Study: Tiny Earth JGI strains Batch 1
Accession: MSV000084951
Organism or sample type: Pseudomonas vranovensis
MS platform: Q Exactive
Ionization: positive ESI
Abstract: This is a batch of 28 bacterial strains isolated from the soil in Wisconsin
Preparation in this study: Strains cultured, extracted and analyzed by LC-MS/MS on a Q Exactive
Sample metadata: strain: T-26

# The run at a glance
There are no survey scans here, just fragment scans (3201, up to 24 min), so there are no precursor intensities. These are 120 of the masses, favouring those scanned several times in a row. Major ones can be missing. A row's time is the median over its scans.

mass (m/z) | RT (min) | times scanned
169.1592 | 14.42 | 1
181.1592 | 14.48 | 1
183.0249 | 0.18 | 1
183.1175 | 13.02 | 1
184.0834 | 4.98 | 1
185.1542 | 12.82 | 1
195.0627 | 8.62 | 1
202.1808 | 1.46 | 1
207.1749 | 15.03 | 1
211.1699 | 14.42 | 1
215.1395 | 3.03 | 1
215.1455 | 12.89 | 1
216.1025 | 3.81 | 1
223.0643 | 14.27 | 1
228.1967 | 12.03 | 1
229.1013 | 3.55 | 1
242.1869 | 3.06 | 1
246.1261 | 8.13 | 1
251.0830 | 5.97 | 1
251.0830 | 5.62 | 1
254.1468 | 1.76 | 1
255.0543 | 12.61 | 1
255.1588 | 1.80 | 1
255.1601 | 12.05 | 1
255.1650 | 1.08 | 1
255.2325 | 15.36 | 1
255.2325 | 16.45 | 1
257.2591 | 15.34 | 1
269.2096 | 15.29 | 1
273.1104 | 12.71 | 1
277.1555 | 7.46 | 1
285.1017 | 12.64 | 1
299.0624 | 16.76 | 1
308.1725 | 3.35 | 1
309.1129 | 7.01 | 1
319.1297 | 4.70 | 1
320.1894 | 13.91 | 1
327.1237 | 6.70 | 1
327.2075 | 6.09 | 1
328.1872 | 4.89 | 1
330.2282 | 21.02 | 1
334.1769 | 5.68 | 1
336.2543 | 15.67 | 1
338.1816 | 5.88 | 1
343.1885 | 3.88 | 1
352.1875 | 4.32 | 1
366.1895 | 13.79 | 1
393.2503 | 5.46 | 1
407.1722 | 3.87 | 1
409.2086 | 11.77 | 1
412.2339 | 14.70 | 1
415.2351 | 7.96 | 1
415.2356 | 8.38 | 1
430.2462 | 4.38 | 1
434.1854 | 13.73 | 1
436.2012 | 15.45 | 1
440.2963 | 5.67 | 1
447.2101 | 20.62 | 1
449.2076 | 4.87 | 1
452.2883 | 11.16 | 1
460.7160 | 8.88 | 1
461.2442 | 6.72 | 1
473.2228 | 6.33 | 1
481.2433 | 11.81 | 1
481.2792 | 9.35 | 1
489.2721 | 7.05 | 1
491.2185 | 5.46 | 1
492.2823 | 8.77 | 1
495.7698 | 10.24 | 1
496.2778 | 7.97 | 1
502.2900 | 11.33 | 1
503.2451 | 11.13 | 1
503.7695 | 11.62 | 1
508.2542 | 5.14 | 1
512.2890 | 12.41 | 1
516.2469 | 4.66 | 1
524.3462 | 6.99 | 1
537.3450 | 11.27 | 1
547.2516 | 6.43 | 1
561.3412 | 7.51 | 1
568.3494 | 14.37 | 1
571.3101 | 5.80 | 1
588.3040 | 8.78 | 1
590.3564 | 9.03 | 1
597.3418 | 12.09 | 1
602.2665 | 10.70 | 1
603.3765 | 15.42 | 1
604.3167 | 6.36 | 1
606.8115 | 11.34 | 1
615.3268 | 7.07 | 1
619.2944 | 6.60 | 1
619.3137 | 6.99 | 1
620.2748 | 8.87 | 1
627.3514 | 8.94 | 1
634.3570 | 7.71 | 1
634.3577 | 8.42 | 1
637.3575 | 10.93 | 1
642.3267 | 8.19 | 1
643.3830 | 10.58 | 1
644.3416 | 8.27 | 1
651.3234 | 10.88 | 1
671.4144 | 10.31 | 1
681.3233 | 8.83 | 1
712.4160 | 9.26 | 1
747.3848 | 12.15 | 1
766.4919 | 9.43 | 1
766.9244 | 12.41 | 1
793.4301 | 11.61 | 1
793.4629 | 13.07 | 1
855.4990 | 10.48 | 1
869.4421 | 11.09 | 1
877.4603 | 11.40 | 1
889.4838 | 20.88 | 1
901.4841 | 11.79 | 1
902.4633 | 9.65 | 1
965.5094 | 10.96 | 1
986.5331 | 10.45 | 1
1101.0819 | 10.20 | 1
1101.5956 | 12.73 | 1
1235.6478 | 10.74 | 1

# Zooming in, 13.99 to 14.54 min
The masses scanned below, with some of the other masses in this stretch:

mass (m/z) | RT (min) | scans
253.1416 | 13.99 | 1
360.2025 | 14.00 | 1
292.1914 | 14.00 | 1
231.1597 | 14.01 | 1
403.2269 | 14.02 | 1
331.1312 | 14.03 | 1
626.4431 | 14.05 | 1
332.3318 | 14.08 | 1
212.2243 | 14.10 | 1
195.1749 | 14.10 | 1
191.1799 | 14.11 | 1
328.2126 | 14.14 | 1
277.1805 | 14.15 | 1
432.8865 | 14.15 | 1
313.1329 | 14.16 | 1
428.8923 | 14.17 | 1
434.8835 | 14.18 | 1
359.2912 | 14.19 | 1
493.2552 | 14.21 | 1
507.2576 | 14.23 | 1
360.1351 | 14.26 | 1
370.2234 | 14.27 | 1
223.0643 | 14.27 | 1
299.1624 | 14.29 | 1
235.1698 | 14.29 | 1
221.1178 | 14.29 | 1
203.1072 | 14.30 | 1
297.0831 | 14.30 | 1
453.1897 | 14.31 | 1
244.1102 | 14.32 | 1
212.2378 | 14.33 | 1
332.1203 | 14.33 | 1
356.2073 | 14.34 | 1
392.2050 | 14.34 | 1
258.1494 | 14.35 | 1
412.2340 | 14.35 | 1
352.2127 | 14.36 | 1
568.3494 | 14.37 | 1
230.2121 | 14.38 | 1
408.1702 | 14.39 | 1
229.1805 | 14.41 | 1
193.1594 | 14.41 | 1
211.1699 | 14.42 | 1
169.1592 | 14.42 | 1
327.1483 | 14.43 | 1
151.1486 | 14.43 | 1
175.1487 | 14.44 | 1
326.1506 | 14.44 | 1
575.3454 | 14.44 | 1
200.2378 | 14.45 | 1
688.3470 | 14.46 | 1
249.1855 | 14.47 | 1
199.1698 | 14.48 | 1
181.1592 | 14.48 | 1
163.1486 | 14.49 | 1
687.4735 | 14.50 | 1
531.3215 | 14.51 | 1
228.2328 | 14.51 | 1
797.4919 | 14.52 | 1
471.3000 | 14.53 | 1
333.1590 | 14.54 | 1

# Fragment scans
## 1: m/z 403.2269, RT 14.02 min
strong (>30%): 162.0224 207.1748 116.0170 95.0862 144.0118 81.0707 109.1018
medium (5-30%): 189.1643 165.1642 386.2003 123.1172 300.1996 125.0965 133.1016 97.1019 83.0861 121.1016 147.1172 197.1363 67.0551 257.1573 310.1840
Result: Ion formula C19H35N2O5S+; adduct and structure open. Class: Carboxylic acids and derivatives.
Annotated peaks: 67.0551 C5H7+; 81.0707 C6H9+; 83.0861 C6H11+; 95.0862 C7H11+; 97.1019 C7H13+; 109.1018 C8H13+; 116.0170 C4H6NOS+; 121.1016 C9H13+; 123.1172 C9H15+; 125.0965 C8H13O+; 133.1016 C10H13+; 144.0118 C5H6NO2S+; 147.1172 C11H15+; 162.0224 C5H8NO3S+; 165.1642 C12H21+; 189.1643 C14H21+; 197.1363 C12H21S+; 207.1748 C14H23O+ (C5H12N2O4S lost); 257.1573 C14H25O2S+ (C5H10N2O3 lost); 300.1996 C16H30NO2S+ (C3H5NO3 lost); 310.1840 C17H28NO2S+ (C2H7NO3 lost); 386.2003 C19H32NO5S+ (NH3 lost)

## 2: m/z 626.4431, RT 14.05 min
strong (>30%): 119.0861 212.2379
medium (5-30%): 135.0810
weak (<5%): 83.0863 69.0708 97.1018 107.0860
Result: Candidate ion formulas, none certain: C38H60NO6+ 0.82. If C38H60NO6+: fragment formulas: 212.2379 C14H30N+, 135.0810 C9H11O+, 119.0861 C9H11+. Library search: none.

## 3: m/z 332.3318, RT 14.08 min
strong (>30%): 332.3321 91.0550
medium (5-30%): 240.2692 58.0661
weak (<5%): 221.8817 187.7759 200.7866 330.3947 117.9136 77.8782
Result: Benzyl-dimethyl-tetradecylammonium, CCCCCCCCCCCCCC[N+](C)(C)Cc1ccccc1 or a close isomer (C23H42N, [M]+). Class: Benzene and substituted derivatives.
Annotated peaks: 58.0661 C3H8N+; 91.0550 C7H7+; 240.2692 C16H34N+ (C7H8 lost); 332.3321 C23H42N+ precursor

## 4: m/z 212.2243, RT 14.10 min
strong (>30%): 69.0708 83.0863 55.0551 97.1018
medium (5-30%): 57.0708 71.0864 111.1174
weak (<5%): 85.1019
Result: No formula scored well. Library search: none.

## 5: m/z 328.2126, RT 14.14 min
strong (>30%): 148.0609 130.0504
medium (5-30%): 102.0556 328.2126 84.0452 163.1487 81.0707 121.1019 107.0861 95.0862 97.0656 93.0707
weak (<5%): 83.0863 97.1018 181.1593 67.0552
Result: Ion formula C17H30NO5+; adduct and structure open. Class: Carboxylic acids and derivatives.
Annotated peaks: 81.0707 C6H9+; 83.0863 C6H11+; 84.0452 C4H6NO+; 93.0707 C7H9+; 95.0862 C7H11+; 97.0656 C6H9O+; 97.1018 C7H13+; 102.0556 C4H8NO2+; 107.0861 C8H11+; 121.1019 C9H13+; 130.0504 C5H8NO3+ (C12H22O2 lost); 148.0609 C5H10NO4+ (C12H20O lost); 163.1487 C12H19+ (C5H11NO5 lost); 328.2126 C17H30NO5+ precursor

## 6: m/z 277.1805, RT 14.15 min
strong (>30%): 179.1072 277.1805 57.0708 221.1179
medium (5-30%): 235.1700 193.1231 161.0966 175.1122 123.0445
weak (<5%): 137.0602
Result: Ion formula C17H25O3+; adduct and structure open.
Annotated peaks: 57.0708 C4H9+; 123.0445 C7H7O2+ (C10H18O lost); 161.0966 C11H13O+ (C6H12O2 lost); 175.1122 C12H15O+ (C5H10O2 lost); 179.1072 C11H15O2+ (C6H10O lost); 193.1231 C12H17O2+ (C5H8O lost); 221.1179 C13H17O3+ (C4H8 lost); 235.1700 C15H23O2+ (C2H2O lost); 277.1805 C17H25O3+ precursor

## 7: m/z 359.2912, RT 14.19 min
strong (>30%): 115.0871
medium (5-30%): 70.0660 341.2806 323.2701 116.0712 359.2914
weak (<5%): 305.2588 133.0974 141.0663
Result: Likely 3-hydroxytetradecanoyl ornithine, CCCCCCCCCCCC(O)CC(=O)NC(CCCN)C(=O)O or a close isomer (C19H38N2O4, [M+H]+). Class: Carboxylic acids and derivatives.
Annotated peaks: 70.0660 C4H8N+; 115.0871 C5H11N2O+; 116.0712 C5H10NO2+; 323.2701 C19H35N2O2+ (2 H2O lost); 341.2806 C19H37N2O3+ (H2O lost); 359.2914 C19H39N2O4+ precursor

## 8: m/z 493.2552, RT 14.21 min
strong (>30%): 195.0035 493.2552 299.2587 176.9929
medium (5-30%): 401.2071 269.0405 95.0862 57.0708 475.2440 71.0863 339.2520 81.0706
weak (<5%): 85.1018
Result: Lipid LPG 15:0 (C21H43O9P, [M+Na]+); chains and positions are not fixed.
Annotated peaks: 57.0708 C4H9+; 71.0863 C5H11+; 81.0706 C6H9+; 95.0862 C7H11+; 176.9929 C3H7NaO5P+; 195.0035 C3H9NaO6P+; 269.0405 C6H15NaO8P+; 299.2587 C18H35O3+ (C3H8NaO6P lost); 339.2520 C18H36NaO4+ (C3H7O5P lost); 401.2071 C18H35NaO6P+ (C3H8O3 lost); 475.2440 C21H41NaO8P+ (H2O lost); 493.2552 C21H43NaO9P+ precursor

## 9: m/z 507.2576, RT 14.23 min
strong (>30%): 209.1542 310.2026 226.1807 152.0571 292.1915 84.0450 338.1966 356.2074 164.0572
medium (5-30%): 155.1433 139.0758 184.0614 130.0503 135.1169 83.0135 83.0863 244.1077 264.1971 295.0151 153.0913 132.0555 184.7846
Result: Low-mass fragments fit 164.0572 C6H6N5O+, 155.1433 C10H19O+, 139.0758 C8H11O2+, 135.1169 C10H15+, 130.0503 C5H8NO3+, 84.0450 C4H6NO+, 83.0863 C6H11+, 83.0135 C4H3O2+. Commonly read as 84.0450 (glutamate or glutamine fragment), though other structures fit. Candidate ion formulas, none certain: C23H35N6O7+ 0.14. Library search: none.

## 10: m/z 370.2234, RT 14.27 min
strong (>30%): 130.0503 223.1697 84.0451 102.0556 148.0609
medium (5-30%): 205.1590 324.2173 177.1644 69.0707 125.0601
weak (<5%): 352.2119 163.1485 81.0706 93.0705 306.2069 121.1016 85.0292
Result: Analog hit: FA 14:2;O amide of homoserine | [M+H]+ | delta +27.9949 | +CO. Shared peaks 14, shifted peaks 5. Ion C19H32NO6+, neutral C19H31NO6. The scaffold is a hypothesis.
Annotated peaks: 69.0707 C5H9+; 81.0706 C6H9+; 84.0451 C4H6NO+; 93.0705 C7H9+; 102.0556 C4H8NO2+; 121.1016 C9H13+; 125.0601 C7H9O2+; 130.0503 C5H8NO3+; 148.0609 C5H10NO4+; 163.1485 C12H19+; 177.1644 C13H21+ (C6H11NO6 lost); 205.1590 C14H21O+ (C5H11NO5 lost); 223.1697 C14H23O2+ (C5H9NO4 lost); 306.2069 C18H28NO3+ (CH2O2 + H2O lost); 324.2173 C18H30NO4+ (CH2O2 lost)

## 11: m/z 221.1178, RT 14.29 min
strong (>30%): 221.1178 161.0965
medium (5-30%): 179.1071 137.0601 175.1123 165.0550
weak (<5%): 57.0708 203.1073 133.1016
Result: Ion formula C13H17O3+; adduct and structure open.
Annotated peaks: 57.0708 C4H9+ (C9H8O3 lost); 137.0601 C8H9O2+ (C5H8O lost); 161.0965 C11H13O+ (C2H4O2 lost); 165.0550 C9H9O3+ (C4H8 lost); 175.1123 C12H15O+ (CH2O2 lost); 179.1071 C11H15O2+ (C2H2O lost); 203.1073 C13H15O2+ (H2O lost); 221.1178 C13H17O3+ precursor

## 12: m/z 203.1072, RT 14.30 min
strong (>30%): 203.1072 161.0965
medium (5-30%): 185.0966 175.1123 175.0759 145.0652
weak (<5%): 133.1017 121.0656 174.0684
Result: Ion formula C13H15O2+; adduct and structure open.
Annotated peaks: 121.0656 C8H9O+ (C5H6O lost); 133.1017 C10H13+ (C3H2O2 lost); 145.0652 C10H9O+ (C3H6O lost); 161.0965 C11H13O+ (C2H2O lost); 175.0759 C11H11O2+ (C2H4 lost); 175.1123 C12H15O+ (CO lost); 185.0966 C13H13O+ (H2O lost); 203.1072 C13H15O2+ precursor

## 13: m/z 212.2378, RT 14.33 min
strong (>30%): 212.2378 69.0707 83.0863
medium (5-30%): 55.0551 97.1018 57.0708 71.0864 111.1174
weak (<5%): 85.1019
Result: Ion formula C14H30N+; adduct and structure open.
Annotated peaks: 55.0551 C4H7+ (C10H23N lost); 57.0708 C4H9+ (C10H21N lost); 69.0707 C5H9+ (C9H21N lost); 71.0864 C5H11+ (C9H19N lost); 83.0863 C6H11+ (C8H19N lost); 97.1018 C7H13+ (C7H17N lost); 111.1174 C8H15+ (C6H15N lost); 212.2378 C14H30N+ precursor

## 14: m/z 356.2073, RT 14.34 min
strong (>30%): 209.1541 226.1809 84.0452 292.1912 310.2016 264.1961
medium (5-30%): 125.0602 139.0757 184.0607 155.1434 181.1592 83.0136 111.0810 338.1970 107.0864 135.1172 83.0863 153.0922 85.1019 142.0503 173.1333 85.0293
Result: Likely formula C18H29NO6 ([M+H]+, ion C18H30NO6+).
Annotated peaks: 83.0136 C4H3O2+; 83.0863 C6H11+; 84.0452 C4H6NO+; 85.0293 C4H5O2+; 85.1019 C6H13+; 107.0864 C8H11+; 111.0810 C7H11O+; 125.0602 C7H9O2+; 135.1172 C10H15+; 139.0757 C8H11O2+; 142.0503 C6H8NO3+; 153.0922 C9H13O2+; 155.1434 C10H19O+; 173.1333 C13H17+ (C5H13NO6 lost); 181.1592 C12H21O+ (C6H9NO5 lost); 184.0607 C8H10NO4+ (C10H20O2 lost); 209.1541 C13H21O2+ (C5H9NO4 lost); 226.1809 C13H24NO2+ (C5H6O4 lost); 264.1961 C16H26NO2+ (C2H4O4 lost); 292.1912 C17H26NO3+ (CH2O2 + H2O lost); 310.2016 C17H28NO4+ (CH2O2 lost); 338.1970 C18H28NO5+ (H2O lost)

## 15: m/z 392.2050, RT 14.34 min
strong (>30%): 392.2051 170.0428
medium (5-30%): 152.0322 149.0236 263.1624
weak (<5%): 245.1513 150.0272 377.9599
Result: Comes out with scan 10, and the two masses fit one molecule, C19H31NO6, as [M+H]+ there and [M+Na]+ here. So this ion is probably C19H31NNaO6+.
Annotated peaks: 149.0236 C8H5O3+; 152.0322 C5H7NNaO3+; 170.0428 C5H9NNaO4+; 245.1513 C14H22NaO2+ (C5H9NO4 lost); 263.1624 C14H24NaO3+ (C5H7NO3 lost); 392.2051 C19H31NNaO6+ precursor

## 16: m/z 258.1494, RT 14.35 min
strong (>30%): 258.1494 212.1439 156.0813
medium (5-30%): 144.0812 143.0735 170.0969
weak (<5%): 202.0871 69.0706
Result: Likely formula C16H19NO2 ([M+H]+, ion C16H20NO2+). Class: Carboxylic acids and derivatives.
Annotated peaks: 69.0706 C5H9+ (C11H11NO2 lost); 143.0735 C10H9N+•; 144.0812 C10H10N+ (C6H10O2 lost); 156.0813 C11H10N+ (C5H10O2 lost); 170.0969 C12H12N+ (C4H8O2 lost); 202.0871 C12H12NO2+ (C4H8 lost); 212.1439 C15H18N+ (CH2O2 lost); 258.1494 C16H20NO2+ precursor
Chance of each structure for C16H19NO2 [M+H]+: 4-methyl-2-(naphthalen-2-ylamino)pentanoic acid, CC(C)CC(Nc1ccc2ccccc2c1)C(=O)O, p=16%; none of these, p=84%

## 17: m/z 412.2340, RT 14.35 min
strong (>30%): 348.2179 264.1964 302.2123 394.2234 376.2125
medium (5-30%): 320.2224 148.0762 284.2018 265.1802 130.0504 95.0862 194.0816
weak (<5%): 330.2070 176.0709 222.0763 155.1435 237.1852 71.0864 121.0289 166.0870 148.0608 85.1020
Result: Ion formula C21H34NO7+; adduct and structure open. Class: Carboxylic acids and derivatives.
Annotated peaks: 95.0862 C7H11+; 130.0504 C5H8NO3+; 148.0762 C9H10NO+; 155.1435 C10H19O+; 176.0709 C10H10NO2+; 194.0816 C10H12NO3+; 222.0763 C11H12NO4+ (C10H22O3 lost); 264.1964 C16H26NO2+ (C5H8O5 lost); 265.1802 C16H25O3+ (C5H9NO4 lost); 284.2018 C19H26NO+; 302.2123 C19H28NO2+ (C2H6O5 lost); 320.2224 C19H30NO3+ (C2H4O4 lost); 330.2070 C20H28NO3+; 348.2179 C20H30NO4+ (CH2O2 + H2O lost); 376.2125 C21H30NO5+ (2 H2O lost); 394.2234 C21H32NO6+ (H2O lost)

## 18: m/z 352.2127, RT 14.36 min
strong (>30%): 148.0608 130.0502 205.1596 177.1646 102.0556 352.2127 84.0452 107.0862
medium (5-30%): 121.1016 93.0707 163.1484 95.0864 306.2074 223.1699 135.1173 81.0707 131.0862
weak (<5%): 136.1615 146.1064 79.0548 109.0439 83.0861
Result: Likely formula C19H29NO5 ([M+H]+, ion C19H30NO5+).
Annotated peaks: 79.0548 C6H7+; 81.0707 C6H9+; 84.0452 C4H6NO+; 93.0707 C7H9+; 95.0864 C7H11+; 102.0556 C4H8NO2+; 107.0862 C8H11+; 121.1016 C9H13+; 130.0502 C5H8NO3+; 131.0862 C10H11+; 135.1173 C10H15+; 148.0608 C5H10NO4+; 163.1484 C12H19+ (C7H11NO5 lost); 177.1646 C13H21+ (C6H9NO5 lost); 205.1596 C14H21O+ (C5H9NO4 lost); 223.1699 C14H23O2+ (C5H7NO3 lost); 306.2074 C18H28NO3+ (CH2O2 lost); 352.2127 C19H30NO5+ precursor

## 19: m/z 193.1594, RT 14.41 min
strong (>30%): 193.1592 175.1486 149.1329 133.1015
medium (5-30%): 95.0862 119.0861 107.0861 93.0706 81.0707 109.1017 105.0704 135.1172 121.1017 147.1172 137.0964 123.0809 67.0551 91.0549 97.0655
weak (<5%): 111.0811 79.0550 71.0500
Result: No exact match. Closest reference: 12-Hydroxy lauric acid, O=C(O)CCCCCCCCCCCO ([M+H-2H2O]+ 181.1587), shifted by +12.0000 (+C). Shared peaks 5, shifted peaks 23. That gives C13H21O+.
Annotated peaks: 67.0551 C5H7+ (C8H14O lost); 71.0500 C4H7O+ (C9H14 lost); 79.0550 C6H7+ (C7H14O lost); 81.0707 C6H9+ (C7H12O lost); 91.0549 C7H7+ (C6H14O lost); 93.0706 C7H9+ (C6H12O lost); 95.0862 C7H11+ (C6H10O lost); 97.0655 C6H9O+ (C7H12 lost); 105.0704 C8H9+ (C5H12O lost); 107.0861 C8H11+ (C5H10O lost); 109.1017 C8H13+ (C5H8O lost); 111.0811 C7H11O+ (C6H10 lost); 119.0861 C9H11+ (C4H10O lost); 121.1017 C9H13+ (C4H8O lost); 123.0809 C8H11O+ (C5H10 lost); 133.1015 C10H13+ (C3H8O lost); 135.1172 C10H15+ (C3H6O lost); 137.0964 C9H13O+ (C4H8 lost); 147.1172 C11H15+ (C2H6O lost); 149.1329 C11H17+ (C2H4O lost); 175.1486 C13H19+ (H2O lost); 193.1592 C13H21O+ precursor

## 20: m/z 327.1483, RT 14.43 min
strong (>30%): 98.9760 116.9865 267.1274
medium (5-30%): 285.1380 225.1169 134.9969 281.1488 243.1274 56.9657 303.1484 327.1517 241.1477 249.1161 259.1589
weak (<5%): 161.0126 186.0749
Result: Precursor loses C2H2O to 285.1380, C2H4O2 to 267.1274. No formula scored well. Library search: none.

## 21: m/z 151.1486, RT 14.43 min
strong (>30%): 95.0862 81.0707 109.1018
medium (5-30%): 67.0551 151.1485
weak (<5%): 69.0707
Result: Ion formula C11H19+; adduct and structure open.
Annotated peaks: 67.0551 C5H7+ (C6H12 lost); 69.0707 C5H9+ (C6H10 lost); 81.0707 C6H9+ (C5H10 lost); 95.0862 C7H11+ (C4H8 lost); 109.1018 C8H13+ (C3H6 lost); 151.1485 C11H19+ precursor

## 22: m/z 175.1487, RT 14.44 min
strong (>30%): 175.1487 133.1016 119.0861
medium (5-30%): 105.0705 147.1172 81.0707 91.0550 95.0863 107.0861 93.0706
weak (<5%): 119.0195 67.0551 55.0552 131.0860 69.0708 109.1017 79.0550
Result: Ion formula C13H19+; adduct and structure open.
Annotated peaks: 55.0552 C4H7+ (C9H12 lost); 67.0551 C5H7+ (C8H12 lost); 69.0708 C5H9+ (C8H10 lost); 81.0707 C6H9+ (C7H10 lost); 91.0550 C7H7+ (C6H12 lost); 93.0706 C7H9+ (C6H10 lost); 95.0863 C7H11+ (C6H8 lost); 105.0705 C8H9+ (C5H10 lost); 107.0861 C8H11+ (C5H8 lost); 119.0861 C9H11+ (C4H8 lost); 131.0860 C10H11+ (C3H8 lost); 133.1016 C10H13+ (C3H6 lost); 147.1172 C11H15+ (C2H4 lost); 175.1487 C13H19+ precursor
Chance of each structure for C13H20O [M+H-H2O]+: 2,5,5-trimethyl-1,3,6,7-tetrahydronaphthalen-2-ol, CC1(O)CC=C2C(=CCCC2(C)C)C1, p=12%; CC1=CC2=CC(O)CC(C)(C)C2CC1 (in silico), p=3%; none of these, p=85%

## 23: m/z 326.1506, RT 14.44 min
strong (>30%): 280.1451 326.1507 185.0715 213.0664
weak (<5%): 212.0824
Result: Likely formula C18H19N3O3 ([M+H]+, ion C18H20N3O3+).
Annotated peaks: 185.0715 C11H9N2O+ (C7H11NO2 lost); 213.0664 C12H9N2O2+ (C6H11NO lost); 280.1451 C17H18N3O+ (CH2O2 lost); 326.1507 C18H20N3O3+ precursor
Chance of each structure for C18H19N3O3 [M+H]+: CCC(C)C(NC(=O)c1cc2c(cn1)[nH]c1ccccc12)C(=O)O, p=5%; CC(C)CC(NC(=O)c1nccc2c1[nH]c1ccccc12)C(=O)O (in silico), p=4%; CC(C)CC(NC(=O)c1cc2c(cn1)[nH]c1ccccc12)C(=O)O, p=3%; none of these, p=88%

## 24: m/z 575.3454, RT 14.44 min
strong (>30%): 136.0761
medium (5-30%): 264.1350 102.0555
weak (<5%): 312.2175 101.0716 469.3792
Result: Low-mass fragments fit 136.0761 C8H10NO+, 102.0555 C4H8NO2+. Commonly read as 136.0761 (tyrosine immonium), though other structures fit. Candidate ion formulas, none certain: C30H47N4O7+ 0.24. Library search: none.

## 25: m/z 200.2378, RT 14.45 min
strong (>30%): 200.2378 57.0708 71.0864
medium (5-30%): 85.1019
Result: Ion formula C13H30N+; adduct and structure open.
Annotated peaks: 57.0708 C4H9+ (C9H21N lost); 71.0864 C5H11+ (C8H19N lost); 85.1019 C6H13+ (C7H17N lost); 200.2378 C13H30N+ precursor

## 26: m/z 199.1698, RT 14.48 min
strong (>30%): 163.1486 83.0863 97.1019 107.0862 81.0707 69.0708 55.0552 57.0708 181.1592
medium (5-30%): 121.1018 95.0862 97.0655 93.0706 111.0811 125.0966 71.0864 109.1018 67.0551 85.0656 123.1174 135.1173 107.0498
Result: Ion formula C12H23O2+; adduct and structure open.
Annotated peaks: 55.0552 C4H7+ (C8H16O2 lost); 57.0708 C4H9+ (C8H14O2 lost); 67.0551 C5H7+ (C7H16O2 lost); 69.0708 C5H9+ (C7H14O2 lost); 71.0864 C5H11+ (C7H12O2 lost); 81.0707 C6H9+ (C6H14O2 lost); 83.0863 C6H11+ (C6H12O2 lost); 85.0656 C5H9O+ (C7H14O lost); 93.0706 C7H9+; 95.0862 C7H11+ (C5H12O2 lost); 97.0655 C6H9O+ (C6H14O lost); 97.1019 C7H13+ (C5H10O2 lost); 107.0862 C8H11+; 109.1018 C8H13+ (C4H10O2 lost); 111.0811 C7H11O+ (C5H12O lost); 121.1018 C9H13+; 123.1174 C9H15+ (C3H8O2 lost); 125.0966 C8H13O+ (C4H10O lost); 135.1173 C10H15+; 163.1486 C12H19+ (2 H2O lost); 181.1592 C12H21O+ (H2O lost)
Chance of each structure: 5-Dodecanolide, CCCCCCCC1CCCC(=O)O1 as [M+H]+, p=9%; 3-hydroxylauric acid, CCCCCCCCCC(O)CC(=O)O as [M+H-H2O]+, p=6%; 12-Hydroxy lauric acid, O=C(O)CCCCCCCCCCCO as [M+H-H2O]+, p=4%; none of these, p=81%

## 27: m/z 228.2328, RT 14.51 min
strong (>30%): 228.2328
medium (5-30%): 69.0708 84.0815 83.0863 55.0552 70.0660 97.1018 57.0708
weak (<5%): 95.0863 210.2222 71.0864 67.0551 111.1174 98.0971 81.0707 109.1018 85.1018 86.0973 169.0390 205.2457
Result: Likely formula C14H29NO ([M+H]+, ion C14H30NO+).
Annotated peaks: 55.0552 C4H7+ (C10H23NO lost); 57.0708 C4H9+ (C10H21NO lost); 67.0551 C5H7+; 69.0708 C5H9+ (C9H21NO lost); 70.0660 C4H8N+ (C10H22O lost); 71.0864 C5H11+ (C9H19NO lost); 81.0707 C6H9+; 83.0863 C6H11+ (C8H19NO lost); 84.0815 C5H10N+ (C9H20O lost); 85.1018 C6H13+ (C8H17NO lost); 95.0863 C7H11+; 97.1018 C7H13+ (C7H17NO lost); 98.0971 C6H12N+ (C8H18O lost); 109.1018 C8H13+; 111.1174 C8H15+ (C6H15NO lost); 210.2222 C14H28N+ (H2O lost); 228.2328 C14H30NO+ precursor

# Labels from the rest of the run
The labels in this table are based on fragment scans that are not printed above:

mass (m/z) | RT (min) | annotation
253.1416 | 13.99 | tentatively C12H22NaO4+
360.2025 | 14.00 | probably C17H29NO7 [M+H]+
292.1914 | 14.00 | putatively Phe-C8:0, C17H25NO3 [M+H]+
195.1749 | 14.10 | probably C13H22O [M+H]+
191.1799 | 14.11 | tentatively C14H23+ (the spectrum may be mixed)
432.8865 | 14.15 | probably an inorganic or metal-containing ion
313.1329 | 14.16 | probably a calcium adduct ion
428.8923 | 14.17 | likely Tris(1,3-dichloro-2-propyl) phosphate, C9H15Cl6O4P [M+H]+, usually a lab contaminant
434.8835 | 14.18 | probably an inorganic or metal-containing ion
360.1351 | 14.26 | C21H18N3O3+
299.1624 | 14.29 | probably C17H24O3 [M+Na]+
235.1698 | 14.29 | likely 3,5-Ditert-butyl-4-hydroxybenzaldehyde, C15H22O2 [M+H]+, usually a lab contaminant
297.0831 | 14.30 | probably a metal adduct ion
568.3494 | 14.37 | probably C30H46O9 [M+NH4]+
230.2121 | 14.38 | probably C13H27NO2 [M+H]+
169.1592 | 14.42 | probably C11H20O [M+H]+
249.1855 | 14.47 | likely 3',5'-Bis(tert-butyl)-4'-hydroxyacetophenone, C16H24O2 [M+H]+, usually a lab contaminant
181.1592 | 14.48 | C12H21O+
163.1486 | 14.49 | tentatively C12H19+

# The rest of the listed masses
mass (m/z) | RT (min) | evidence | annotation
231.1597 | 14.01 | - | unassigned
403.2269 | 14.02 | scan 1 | C19H35N2O5S+
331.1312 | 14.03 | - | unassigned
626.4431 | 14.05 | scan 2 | unassigned
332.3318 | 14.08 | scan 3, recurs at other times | Benzyl-dimethyl-tetradecylammonium or an isomer, C23H42N [M]+, usually a lab contaminant (perhaps background, or a peak's tail)
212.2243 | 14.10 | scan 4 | unassigned
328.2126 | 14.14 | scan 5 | C17H30NO5+
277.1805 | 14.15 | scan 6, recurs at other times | C17H25O3+ (perhaps background, or a peak's tail)
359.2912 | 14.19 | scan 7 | likely 3-hydroxytetradecanoyl ornithine or an isomer, C19H38N2O4 [M+H]+
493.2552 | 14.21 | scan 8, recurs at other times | LPG 15:0, C21H43O9P [M+Na]+ (perhaps background, or a peak's tail)
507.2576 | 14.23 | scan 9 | unassigned
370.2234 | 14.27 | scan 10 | probably C19H31NO6 [M+H]+
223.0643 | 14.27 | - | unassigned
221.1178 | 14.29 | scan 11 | C13H17O3+
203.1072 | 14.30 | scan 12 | C13H15O2+
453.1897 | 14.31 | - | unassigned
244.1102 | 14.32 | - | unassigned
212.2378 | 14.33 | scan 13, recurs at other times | C14H30N+ (perhaps background, or a peak's tail)
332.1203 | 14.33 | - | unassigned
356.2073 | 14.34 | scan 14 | probably C18H29NO6 [M+H]+
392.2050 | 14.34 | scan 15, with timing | probably [M+Na]+ of the molecule that gives 370.2234 (C19H31NO6)
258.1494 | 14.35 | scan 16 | probably C16H19NO2 [M+H]+
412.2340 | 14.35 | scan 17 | C21H34NO7+
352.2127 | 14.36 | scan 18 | probably C19H29NO5 [M+H]+
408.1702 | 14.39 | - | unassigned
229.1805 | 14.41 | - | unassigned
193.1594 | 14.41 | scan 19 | C13H21O+
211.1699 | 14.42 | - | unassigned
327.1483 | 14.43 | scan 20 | unassigned
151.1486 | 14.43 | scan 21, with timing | probably [M+H-H2O]+ of the molecule that gives 169.1592 (C11H20O)
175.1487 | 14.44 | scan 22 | C13H19+
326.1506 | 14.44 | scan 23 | probably C18H19N3O3 [M+H]+
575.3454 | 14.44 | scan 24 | unassigned
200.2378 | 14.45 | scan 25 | C13H30N+
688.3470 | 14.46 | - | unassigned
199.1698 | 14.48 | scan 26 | C12H23O2+
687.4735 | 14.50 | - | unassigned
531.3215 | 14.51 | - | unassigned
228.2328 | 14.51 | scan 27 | probably C14H29NO [M+H]+
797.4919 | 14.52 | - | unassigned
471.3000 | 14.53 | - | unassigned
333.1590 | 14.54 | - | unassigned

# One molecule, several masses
- At 14.27 min, 2 masses probably come from one molecule, C19H31NO6: 370.2234 [M+H]+ and 392.2050 [M+Na]+.
- At 14.42 min, 2 masses probably come from one molecule, C11H20O: 169.1592 [M+H]+ and 151.1486 [M+H-H2O]+.